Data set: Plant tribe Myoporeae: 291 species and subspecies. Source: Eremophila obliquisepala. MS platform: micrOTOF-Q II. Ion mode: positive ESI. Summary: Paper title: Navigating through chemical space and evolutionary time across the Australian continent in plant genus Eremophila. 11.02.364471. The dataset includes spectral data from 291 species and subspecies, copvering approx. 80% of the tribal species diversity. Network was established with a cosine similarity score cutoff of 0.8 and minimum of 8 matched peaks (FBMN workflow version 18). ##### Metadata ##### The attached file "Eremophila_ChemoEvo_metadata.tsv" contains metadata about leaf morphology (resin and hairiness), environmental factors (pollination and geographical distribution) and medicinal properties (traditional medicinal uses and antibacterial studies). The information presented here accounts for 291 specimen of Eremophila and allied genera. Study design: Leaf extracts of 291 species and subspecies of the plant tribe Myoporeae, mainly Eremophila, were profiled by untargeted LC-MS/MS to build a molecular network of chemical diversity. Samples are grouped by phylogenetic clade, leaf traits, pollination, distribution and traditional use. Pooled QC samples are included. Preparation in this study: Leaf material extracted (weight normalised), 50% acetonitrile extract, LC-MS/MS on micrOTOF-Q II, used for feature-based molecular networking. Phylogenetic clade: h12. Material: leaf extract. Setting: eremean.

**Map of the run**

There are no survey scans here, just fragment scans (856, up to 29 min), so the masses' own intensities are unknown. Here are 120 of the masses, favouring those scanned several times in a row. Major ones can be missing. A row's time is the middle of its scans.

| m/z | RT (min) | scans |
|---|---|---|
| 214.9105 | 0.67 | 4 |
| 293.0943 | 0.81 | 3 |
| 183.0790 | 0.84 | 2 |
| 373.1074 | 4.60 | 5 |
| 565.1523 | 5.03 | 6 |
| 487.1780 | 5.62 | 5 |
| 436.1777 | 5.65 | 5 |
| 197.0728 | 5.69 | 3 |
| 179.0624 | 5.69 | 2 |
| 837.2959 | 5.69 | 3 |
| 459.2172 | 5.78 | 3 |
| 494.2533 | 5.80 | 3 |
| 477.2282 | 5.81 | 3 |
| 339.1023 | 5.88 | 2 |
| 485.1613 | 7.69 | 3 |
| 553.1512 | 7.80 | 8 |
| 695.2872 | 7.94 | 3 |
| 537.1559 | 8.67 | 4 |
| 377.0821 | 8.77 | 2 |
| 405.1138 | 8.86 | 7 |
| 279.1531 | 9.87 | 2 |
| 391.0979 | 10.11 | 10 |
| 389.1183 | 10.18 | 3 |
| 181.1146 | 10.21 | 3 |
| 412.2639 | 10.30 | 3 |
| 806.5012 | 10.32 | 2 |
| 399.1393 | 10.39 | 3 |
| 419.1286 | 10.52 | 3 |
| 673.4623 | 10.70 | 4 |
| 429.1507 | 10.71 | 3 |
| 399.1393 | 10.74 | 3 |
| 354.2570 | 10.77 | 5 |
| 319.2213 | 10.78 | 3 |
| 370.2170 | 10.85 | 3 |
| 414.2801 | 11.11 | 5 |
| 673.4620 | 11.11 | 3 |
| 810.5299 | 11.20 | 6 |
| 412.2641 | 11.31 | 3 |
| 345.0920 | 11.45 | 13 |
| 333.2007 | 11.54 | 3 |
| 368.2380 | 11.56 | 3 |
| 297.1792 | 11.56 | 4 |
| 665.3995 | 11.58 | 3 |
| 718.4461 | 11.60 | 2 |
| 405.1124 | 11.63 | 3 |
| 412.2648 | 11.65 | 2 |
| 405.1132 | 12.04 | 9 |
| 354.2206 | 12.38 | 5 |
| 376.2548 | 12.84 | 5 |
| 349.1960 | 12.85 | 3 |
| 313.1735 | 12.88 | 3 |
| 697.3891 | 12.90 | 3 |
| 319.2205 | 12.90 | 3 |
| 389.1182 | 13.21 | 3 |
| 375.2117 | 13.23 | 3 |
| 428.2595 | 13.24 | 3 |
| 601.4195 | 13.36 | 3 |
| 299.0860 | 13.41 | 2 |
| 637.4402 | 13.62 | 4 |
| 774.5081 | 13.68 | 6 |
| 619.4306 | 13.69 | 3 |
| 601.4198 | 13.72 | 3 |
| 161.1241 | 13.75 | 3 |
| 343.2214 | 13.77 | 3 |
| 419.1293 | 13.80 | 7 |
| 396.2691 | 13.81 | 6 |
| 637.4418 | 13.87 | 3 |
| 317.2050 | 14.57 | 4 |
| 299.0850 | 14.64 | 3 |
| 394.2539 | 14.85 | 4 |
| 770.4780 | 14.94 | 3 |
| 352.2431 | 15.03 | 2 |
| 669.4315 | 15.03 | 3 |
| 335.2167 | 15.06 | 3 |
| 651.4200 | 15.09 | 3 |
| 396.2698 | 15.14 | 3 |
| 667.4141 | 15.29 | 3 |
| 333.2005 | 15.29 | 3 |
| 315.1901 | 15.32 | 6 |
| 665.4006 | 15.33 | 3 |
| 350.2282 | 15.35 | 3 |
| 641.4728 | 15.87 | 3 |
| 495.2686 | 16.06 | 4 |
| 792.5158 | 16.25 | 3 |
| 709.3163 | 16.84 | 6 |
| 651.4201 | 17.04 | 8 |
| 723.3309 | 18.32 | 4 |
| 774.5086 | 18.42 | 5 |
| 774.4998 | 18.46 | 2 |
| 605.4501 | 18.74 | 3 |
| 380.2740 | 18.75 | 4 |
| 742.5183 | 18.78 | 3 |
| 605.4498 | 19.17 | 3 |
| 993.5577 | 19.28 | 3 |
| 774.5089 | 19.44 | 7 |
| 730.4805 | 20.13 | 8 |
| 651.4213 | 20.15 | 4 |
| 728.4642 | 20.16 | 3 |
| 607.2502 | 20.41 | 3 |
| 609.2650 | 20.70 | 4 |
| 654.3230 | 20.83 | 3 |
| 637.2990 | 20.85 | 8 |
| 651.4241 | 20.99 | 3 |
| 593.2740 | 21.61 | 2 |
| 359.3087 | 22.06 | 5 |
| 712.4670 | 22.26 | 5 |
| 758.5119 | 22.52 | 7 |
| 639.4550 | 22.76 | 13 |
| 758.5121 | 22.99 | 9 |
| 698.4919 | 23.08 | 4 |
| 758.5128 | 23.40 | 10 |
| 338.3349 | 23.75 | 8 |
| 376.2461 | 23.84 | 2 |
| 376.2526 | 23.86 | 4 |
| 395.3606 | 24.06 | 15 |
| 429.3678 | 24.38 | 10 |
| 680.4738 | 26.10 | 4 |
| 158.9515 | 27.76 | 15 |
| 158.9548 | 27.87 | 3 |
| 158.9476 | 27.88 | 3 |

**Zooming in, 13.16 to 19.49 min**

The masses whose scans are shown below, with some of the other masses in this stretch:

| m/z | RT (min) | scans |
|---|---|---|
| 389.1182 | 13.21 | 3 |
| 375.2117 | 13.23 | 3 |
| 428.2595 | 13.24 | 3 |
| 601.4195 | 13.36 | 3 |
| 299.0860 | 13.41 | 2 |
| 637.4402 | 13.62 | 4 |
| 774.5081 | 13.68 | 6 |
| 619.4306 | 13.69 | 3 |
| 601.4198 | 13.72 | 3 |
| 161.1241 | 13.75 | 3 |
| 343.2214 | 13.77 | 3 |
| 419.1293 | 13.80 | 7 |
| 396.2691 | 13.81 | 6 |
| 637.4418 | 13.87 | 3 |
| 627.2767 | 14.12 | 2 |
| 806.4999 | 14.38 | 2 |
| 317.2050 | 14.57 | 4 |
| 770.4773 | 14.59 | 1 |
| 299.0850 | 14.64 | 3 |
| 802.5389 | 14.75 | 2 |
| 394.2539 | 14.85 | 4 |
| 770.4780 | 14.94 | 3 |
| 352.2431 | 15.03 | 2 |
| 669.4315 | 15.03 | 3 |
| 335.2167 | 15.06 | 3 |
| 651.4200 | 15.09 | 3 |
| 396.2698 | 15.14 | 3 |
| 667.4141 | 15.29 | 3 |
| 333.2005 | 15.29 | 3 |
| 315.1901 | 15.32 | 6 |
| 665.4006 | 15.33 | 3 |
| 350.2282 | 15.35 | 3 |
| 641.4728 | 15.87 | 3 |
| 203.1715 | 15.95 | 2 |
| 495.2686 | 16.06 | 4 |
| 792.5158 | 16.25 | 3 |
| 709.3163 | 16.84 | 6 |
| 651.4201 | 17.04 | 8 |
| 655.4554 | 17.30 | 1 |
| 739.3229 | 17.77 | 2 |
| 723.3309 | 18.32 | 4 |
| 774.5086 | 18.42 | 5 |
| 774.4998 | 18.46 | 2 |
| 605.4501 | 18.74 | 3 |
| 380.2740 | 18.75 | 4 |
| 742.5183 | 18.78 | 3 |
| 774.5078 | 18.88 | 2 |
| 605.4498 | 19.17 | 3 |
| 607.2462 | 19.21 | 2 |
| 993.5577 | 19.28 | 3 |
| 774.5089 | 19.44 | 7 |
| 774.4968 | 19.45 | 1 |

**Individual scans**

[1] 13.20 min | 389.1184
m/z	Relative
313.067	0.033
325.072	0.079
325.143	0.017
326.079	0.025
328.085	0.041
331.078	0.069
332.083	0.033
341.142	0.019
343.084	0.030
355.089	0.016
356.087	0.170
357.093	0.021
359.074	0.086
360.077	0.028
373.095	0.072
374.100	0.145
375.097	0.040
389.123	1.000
Fragments: 373.095 C19H17O8+, 359.074 C18H15O8+, 325.072 C18H13O6+. Tentatively Artemetin, COc1ccc(-c2oc3cc(OC)c(OC)c(O)c3c(=O)c2OC)cc1OC or a related isomer (C20H20O8, [M+H]+). Likely class: Flavonoids.
Possible structures for C20H20O8 [M+H]+ (probability): Artemetin, COc1ccc(-c2oc3cc(OC)c(OC)c(O)c3c(=O)c2OC)cc1OC, p=33% | other, p=67%

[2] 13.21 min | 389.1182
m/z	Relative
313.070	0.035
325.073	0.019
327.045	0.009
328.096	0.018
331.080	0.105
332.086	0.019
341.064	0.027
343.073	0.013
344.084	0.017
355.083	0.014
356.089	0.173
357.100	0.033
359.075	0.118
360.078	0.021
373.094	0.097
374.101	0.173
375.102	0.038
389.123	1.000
Fragments: 373.094 C19H17O8+, 359.075 C18H15O8+, 331.080 C17H15O7+. Artemetin, COc1ccc(-c2oc3cc(OC)c(OC)c(O)c3c(=O)c2OC)cc1OC or a close isomer (C20H20O8, [M+H]+). Likely class: Flavonoids.
Possible structures for C20H20O8 [M+H]+ (probability): Artemetin, COc1ccc(-c2oc3cc(OC)c(OC)c(O)c3c(=O)c2OC)cc1OC, p=21% | other, p=79%

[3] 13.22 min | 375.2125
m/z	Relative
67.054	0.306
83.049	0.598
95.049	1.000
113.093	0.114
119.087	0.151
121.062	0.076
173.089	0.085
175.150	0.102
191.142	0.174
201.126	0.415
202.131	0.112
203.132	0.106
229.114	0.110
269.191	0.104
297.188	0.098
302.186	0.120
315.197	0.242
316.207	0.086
Peaks explained: 201.126 C14H17O+, 95.049 C6H7O+, 83.049 C5H7O+. Best ion formula, uncertain: C22H31O5+.

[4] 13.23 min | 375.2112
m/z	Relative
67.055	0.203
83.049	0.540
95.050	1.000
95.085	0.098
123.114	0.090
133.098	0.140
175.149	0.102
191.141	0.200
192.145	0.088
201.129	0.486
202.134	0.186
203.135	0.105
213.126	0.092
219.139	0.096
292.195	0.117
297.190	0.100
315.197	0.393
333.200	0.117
Fragment formulas: 201.129 C14H17O+, 95.050 C6H7O+, 83.049 C5H7O+. Best ion formula, uncertain: C22H31O5+.

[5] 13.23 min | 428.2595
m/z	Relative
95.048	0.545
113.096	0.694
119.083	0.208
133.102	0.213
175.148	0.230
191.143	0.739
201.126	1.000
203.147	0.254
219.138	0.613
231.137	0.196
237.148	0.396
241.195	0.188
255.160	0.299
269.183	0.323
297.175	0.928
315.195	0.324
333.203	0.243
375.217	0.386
The ion is C22H38NO7+. Likely class: Prenol lipids.

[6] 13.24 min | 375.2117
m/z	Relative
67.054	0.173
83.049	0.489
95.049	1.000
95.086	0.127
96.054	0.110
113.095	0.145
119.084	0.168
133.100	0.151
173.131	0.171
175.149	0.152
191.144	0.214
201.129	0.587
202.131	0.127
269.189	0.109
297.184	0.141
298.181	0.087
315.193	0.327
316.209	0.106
Assigned ions: 315.193 C20H27O3+, 201.129 C14H17O+, 95.049 C6H7O+, 83.049 C5H7O+. Tentatively Forskolin, C=CC1(C)CC(=O)C2(O)C(C)(O1)C(OC(C)=O)C(O)C1C(C)(C)CCC(O)C12C or a related isomer (C22H34O7, [M+H-2H2O]+). Likely class: Prenol lipids.
Possible structures (probability): Forskolin, C=CC1(C)CC(=O)C2(O)C(C)(O1)C(OC(C)=O)C(O)C1C(C)(C)CCC(O)C12C as [M+H-2H2O]+, p=36% | C=CC1(C)CC(=O)C2(O)C(C)(O1)C(OC(C)=O)C=C1C(C)(C)CCC(O)C12C as [M+H-H2O]+, p=14% | Isoforskolin, C=CC1(C)CC(=O)C2(O)C(C)(O1)C(O)C(OC(C)=O)C1C(C)(C)CCC(O)C12C as [M+H-2H2O]+, p=11% | other, p=39%

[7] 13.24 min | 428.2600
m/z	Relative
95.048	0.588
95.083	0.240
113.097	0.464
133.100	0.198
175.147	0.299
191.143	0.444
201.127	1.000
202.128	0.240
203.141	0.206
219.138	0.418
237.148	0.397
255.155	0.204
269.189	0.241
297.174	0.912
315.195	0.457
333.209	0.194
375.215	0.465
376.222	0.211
Appears at about the same time as scan 6, and together they fit one molecule, C22H34O7, as [M+H-2H2O]+ there and [M+NH4]+ here. That would make the ion C22H38NO7+.

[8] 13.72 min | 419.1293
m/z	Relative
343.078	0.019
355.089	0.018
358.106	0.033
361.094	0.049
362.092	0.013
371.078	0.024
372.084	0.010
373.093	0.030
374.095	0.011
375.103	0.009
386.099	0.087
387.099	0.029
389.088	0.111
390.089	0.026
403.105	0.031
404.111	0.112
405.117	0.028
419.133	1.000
Likely iron adduct ion: FeC16H29NO8+.

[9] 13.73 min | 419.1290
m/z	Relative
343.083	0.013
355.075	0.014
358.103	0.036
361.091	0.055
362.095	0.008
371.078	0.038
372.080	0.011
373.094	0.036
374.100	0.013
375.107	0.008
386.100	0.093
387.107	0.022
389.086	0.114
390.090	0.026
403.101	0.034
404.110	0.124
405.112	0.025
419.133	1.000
Likely iron adduct ion: FeC16H29NO8+.

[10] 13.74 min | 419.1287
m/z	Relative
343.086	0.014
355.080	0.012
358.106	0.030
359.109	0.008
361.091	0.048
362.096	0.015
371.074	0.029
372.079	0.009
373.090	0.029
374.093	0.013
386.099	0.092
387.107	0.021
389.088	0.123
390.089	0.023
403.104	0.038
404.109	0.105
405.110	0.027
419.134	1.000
Likely iron adduct ion: FeC16H29NO8+.

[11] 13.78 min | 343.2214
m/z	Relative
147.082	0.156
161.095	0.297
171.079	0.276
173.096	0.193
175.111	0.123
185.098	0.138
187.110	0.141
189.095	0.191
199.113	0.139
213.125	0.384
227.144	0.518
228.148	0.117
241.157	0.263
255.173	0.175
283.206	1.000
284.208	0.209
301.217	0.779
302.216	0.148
Best ion formula, uncertain: C17H31N2O5+. This spectrum alone may not be enough to confirm it.

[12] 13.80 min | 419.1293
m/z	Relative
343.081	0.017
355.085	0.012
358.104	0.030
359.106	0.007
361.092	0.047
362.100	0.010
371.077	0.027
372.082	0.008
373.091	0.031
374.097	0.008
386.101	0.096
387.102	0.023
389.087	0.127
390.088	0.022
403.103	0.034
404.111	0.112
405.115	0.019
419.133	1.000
Likely iron adduct ion: FeC16H29NO8+.

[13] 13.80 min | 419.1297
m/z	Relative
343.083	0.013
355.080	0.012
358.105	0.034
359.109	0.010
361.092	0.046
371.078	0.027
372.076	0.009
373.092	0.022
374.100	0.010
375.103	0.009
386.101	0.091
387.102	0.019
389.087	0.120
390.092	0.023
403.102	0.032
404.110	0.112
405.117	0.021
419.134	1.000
Likely iron adduct ion: FeC16H29NO8+.

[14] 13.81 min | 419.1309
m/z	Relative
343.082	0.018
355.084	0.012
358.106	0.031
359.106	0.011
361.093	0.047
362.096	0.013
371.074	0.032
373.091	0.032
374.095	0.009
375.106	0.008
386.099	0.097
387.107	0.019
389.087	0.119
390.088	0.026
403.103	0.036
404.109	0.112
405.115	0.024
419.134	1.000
Likely iron adduct ion: FeC16H29NO8+.

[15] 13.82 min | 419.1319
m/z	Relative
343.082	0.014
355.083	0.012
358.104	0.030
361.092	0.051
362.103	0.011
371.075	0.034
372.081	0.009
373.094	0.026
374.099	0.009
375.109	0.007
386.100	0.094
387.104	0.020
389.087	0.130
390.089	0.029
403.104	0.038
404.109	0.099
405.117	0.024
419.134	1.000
Likely iron adduct ion: FeC16H29NO8+.

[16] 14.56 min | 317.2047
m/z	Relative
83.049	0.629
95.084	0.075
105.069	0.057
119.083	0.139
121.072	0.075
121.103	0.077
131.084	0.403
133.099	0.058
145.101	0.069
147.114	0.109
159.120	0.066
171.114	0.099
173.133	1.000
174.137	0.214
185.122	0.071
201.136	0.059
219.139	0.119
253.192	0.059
Best ion formula, uncertain: C15H29N2O5+. This spectrum alone may not be enough to confirm it.

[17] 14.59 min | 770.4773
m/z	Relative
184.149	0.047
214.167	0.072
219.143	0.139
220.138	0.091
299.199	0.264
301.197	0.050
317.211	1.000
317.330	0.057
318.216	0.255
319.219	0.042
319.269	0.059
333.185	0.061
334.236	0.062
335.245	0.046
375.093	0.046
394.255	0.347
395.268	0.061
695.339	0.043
Fragment formulas: 334.236 C20H32NO3+, 333.185 C23H25O2+, 317.211 C20H29O3+, 299.199 C20H27O2+. Best ion formula, uncertain: C44H68NO10+.

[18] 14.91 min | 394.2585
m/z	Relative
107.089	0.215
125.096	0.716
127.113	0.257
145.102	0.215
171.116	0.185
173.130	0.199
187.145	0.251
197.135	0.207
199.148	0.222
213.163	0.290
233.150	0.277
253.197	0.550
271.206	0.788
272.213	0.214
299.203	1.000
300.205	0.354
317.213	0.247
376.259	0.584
Peaks explained: 299.203 C20H27O2+, 271.206 C19H27O+, 253.197 C19H25+, 213.163 C16H21+, 127.113 C8H15O+, 125.096 C8H13O+. Best ion formula, uncertain: C22H36NO5+.

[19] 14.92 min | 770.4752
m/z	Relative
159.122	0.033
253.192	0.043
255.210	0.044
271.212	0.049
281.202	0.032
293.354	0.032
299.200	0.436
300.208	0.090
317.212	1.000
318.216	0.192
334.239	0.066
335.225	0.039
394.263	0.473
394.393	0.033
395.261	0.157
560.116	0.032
Fragment formulas: 317.212 C20H29O3+, 299.200 C20H27O2+. Best ion formula, uncertain: C44H68NO10+.
Possible structures for C44H64O10 [M+NH4]+ (probability): CC(=O)OC1CC2(C)OC2CCC2(C)OC2CC2CC3=C(CCC4(O3)C(=O)CC3CC5OC5(C)CCC5OC5(C)CC(OC(C)=O)C4C3(C)C)C1C2(C)C, p=44% | other, p=56%

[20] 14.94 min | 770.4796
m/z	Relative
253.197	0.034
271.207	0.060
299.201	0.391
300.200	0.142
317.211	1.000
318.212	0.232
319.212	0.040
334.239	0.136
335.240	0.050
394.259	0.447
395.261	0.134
Peaks explained: 394.259 C22H36NO5+, 317.211 C20H29O3+. Best ion formula, uncertain: C44H68NO10+.

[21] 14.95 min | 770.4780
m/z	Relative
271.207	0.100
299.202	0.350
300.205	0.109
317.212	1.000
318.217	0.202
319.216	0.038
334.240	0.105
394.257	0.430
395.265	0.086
Best ion formula, uncertain: C44H68NO10+.

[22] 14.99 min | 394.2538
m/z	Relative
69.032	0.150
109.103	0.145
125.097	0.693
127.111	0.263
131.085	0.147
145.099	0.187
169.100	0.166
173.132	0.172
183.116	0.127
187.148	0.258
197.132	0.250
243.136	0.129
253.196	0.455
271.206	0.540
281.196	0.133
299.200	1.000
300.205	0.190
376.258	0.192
Fragment formulas: 299.200 C20H27O2+, 125.097 C8H13O+. Best ion formula, uncertain: C22H36NO5+.

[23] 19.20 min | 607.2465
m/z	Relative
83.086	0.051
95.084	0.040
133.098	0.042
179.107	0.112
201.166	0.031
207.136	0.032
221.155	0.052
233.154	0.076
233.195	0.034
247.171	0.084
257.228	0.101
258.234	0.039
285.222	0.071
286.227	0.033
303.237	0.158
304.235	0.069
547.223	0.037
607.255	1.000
Best ion formula, uncertain: C32H40NaO10+. A better scan would help confirm this.

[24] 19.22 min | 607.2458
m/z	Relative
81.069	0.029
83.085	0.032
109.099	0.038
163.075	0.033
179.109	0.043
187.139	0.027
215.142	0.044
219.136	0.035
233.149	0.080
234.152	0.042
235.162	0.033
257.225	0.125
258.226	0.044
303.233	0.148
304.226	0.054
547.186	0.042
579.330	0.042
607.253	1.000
Best ion formula, uncertain: C32H40NaO10+. A better scan would help confirm this.

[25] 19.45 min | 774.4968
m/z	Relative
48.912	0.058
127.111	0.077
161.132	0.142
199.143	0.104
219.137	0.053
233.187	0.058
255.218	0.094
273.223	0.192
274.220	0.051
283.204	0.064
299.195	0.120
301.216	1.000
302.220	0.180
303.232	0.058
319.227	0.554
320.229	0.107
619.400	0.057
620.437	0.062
Assigned ions: 319.227 C20H31O3+, 301.216 C20H29O2+, 273.223 C19H29O+, 233.187 C16H25O+, 161.132 C12H17+, 127.111 C8H15O+. Best ion formula, uncertain: C40H73NO11P+.

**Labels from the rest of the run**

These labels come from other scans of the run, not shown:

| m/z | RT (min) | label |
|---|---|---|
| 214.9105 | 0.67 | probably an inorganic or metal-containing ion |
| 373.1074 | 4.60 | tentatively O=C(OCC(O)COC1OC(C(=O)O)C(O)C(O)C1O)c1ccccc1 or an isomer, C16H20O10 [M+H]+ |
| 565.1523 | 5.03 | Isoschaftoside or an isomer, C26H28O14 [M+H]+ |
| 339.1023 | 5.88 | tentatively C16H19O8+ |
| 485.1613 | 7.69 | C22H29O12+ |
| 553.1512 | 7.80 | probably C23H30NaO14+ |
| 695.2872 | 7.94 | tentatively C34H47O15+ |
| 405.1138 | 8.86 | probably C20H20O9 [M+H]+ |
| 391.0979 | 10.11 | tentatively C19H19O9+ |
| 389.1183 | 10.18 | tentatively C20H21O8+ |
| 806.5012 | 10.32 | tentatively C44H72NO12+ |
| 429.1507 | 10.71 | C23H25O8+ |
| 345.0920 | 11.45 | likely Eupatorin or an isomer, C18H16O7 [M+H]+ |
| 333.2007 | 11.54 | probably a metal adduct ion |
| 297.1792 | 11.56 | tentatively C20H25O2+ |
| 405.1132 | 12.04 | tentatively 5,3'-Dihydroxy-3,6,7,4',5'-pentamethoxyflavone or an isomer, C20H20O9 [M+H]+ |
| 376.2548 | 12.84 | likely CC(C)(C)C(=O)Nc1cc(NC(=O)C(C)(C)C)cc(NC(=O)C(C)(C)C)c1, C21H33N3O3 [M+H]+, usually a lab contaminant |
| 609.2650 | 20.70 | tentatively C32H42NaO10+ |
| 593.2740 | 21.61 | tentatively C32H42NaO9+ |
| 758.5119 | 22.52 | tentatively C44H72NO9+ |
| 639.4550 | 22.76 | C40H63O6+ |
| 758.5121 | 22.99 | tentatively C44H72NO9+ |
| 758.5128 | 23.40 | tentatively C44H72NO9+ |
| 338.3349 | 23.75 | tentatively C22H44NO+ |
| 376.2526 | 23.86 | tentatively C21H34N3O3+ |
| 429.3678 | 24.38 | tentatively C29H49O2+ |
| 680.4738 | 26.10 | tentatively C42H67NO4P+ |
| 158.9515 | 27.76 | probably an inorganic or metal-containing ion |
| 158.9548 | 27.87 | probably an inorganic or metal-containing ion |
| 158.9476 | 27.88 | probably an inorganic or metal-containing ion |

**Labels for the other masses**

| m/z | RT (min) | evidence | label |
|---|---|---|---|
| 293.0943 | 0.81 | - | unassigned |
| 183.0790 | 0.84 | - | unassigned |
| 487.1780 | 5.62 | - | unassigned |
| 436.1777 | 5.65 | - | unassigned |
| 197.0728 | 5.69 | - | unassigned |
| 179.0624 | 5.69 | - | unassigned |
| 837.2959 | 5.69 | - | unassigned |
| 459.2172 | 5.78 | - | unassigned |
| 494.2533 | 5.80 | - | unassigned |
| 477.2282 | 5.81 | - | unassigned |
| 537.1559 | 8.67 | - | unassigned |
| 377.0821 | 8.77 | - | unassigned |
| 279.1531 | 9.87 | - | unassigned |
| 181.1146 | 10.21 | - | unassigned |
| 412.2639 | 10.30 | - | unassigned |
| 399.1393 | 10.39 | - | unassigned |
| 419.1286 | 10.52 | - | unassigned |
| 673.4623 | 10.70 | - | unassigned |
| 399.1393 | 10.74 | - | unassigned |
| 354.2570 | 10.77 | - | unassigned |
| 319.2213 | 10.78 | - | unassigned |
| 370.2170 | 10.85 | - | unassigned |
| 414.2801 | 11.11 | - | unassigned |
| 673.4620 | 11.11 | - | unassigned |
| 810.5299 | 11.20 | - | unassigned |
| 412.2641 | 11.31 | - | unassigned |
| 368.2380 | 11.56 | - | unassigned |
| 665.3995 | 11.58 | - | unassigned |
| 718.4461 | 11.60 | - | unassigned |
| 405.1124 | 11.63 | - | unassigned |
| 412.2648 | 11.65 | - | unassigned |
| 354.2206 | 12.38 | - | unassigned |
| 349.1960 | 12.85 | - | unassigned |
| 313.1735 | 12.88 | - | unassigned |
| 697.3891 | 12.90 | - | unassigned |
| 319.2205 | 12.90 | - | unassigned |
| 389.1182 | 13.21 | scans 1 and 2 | Artemetin or an isomer, C20H20O8 [M+H]+ |
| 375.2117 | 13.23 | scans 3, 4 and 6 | tentatively Forskolin or an isomer, C22H34O7 [M+H-2H2O]+ |
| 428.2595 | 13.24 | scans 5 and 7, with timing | probably [M+NH4]+ of the molecule that gives 375.2117 (tentatively Forskolin or an isomer) |
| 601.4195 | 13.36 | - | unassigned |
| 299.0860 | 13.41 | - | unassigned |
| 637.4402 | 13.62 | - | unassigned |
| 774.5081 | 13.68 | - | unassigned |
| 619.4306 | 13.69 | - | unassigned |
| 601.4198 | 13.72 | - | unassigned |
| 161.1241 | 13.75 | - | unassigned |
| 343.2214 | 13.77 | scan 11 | tentatively C17H31N2O5+ |
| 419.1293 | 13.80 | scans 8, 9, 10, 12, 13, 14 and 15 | probably an iron adduct ion |
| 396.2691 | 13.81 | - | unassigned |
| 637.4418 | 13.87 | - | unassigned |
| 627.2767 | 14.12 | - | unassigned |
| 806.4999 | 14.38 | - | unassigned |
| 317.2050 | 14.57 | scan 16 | tentatively C15H29N2O5+ |
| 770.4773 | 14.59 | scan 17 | tentatively C44H68NO10+ |
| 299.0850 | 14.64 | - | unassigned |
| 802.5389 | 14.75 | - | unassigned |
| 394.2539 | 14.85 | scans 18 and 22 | tentatively C22H36NO5+ |
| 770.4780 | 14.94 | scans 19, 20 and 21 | tentatively C44H68NO10+ |
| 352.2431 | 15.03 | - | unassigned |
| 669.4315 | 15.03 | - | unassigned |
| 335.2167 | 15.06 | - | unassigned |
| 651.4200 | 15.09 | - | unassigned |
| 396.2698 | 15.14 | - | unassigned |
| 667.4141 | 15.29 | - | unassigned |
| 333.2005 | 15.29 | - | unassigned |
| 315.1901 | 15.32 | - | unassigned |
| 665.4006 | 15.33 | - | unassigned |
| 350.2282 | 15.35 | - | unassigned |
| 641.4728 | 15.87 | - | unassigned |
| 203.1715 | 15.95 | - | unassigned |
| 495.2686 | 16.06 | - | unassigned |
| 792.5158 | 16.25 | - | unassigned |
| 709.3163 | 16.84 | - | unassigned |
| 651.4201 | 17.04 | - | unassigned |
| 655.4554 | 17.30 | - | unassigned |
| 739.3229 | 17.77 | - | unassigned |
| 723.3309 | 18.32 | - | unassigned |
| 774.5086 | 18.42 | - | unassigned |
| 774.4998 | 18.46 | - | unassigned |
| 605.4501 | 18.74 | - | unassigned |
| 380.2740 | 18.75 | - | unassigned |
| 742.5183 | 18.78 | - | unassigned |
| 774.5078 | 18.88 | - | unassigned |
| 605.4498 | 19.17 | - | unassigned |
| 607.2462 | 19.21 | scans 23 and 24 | tentatively C32H40NaO10+ |
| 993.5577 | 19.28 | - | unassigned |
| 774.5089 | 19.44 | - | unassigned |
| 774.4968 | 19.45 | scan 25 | tentatively C40H73NO11P+ |
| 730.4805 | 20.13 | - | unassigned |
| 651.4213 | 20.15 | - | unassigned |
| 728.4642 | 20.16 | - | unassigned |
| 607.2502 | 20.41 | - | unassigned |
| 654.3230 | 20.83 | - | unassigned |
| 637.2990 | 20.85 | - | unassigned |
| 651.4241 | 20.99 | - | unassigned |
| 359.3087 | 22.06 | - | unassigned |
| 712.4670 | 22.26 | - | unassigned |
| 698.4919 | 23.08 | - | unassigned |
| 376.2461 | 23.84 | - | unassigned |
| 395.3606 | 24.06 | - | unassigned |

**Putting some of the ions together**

- At 13.23 min, 2 masses probably come from one molecule, tentatively Forskolin or an isomer (C22H34O7): 375.2117 [M+H-2H2O]+ and 428.2595 [M+NH4]+.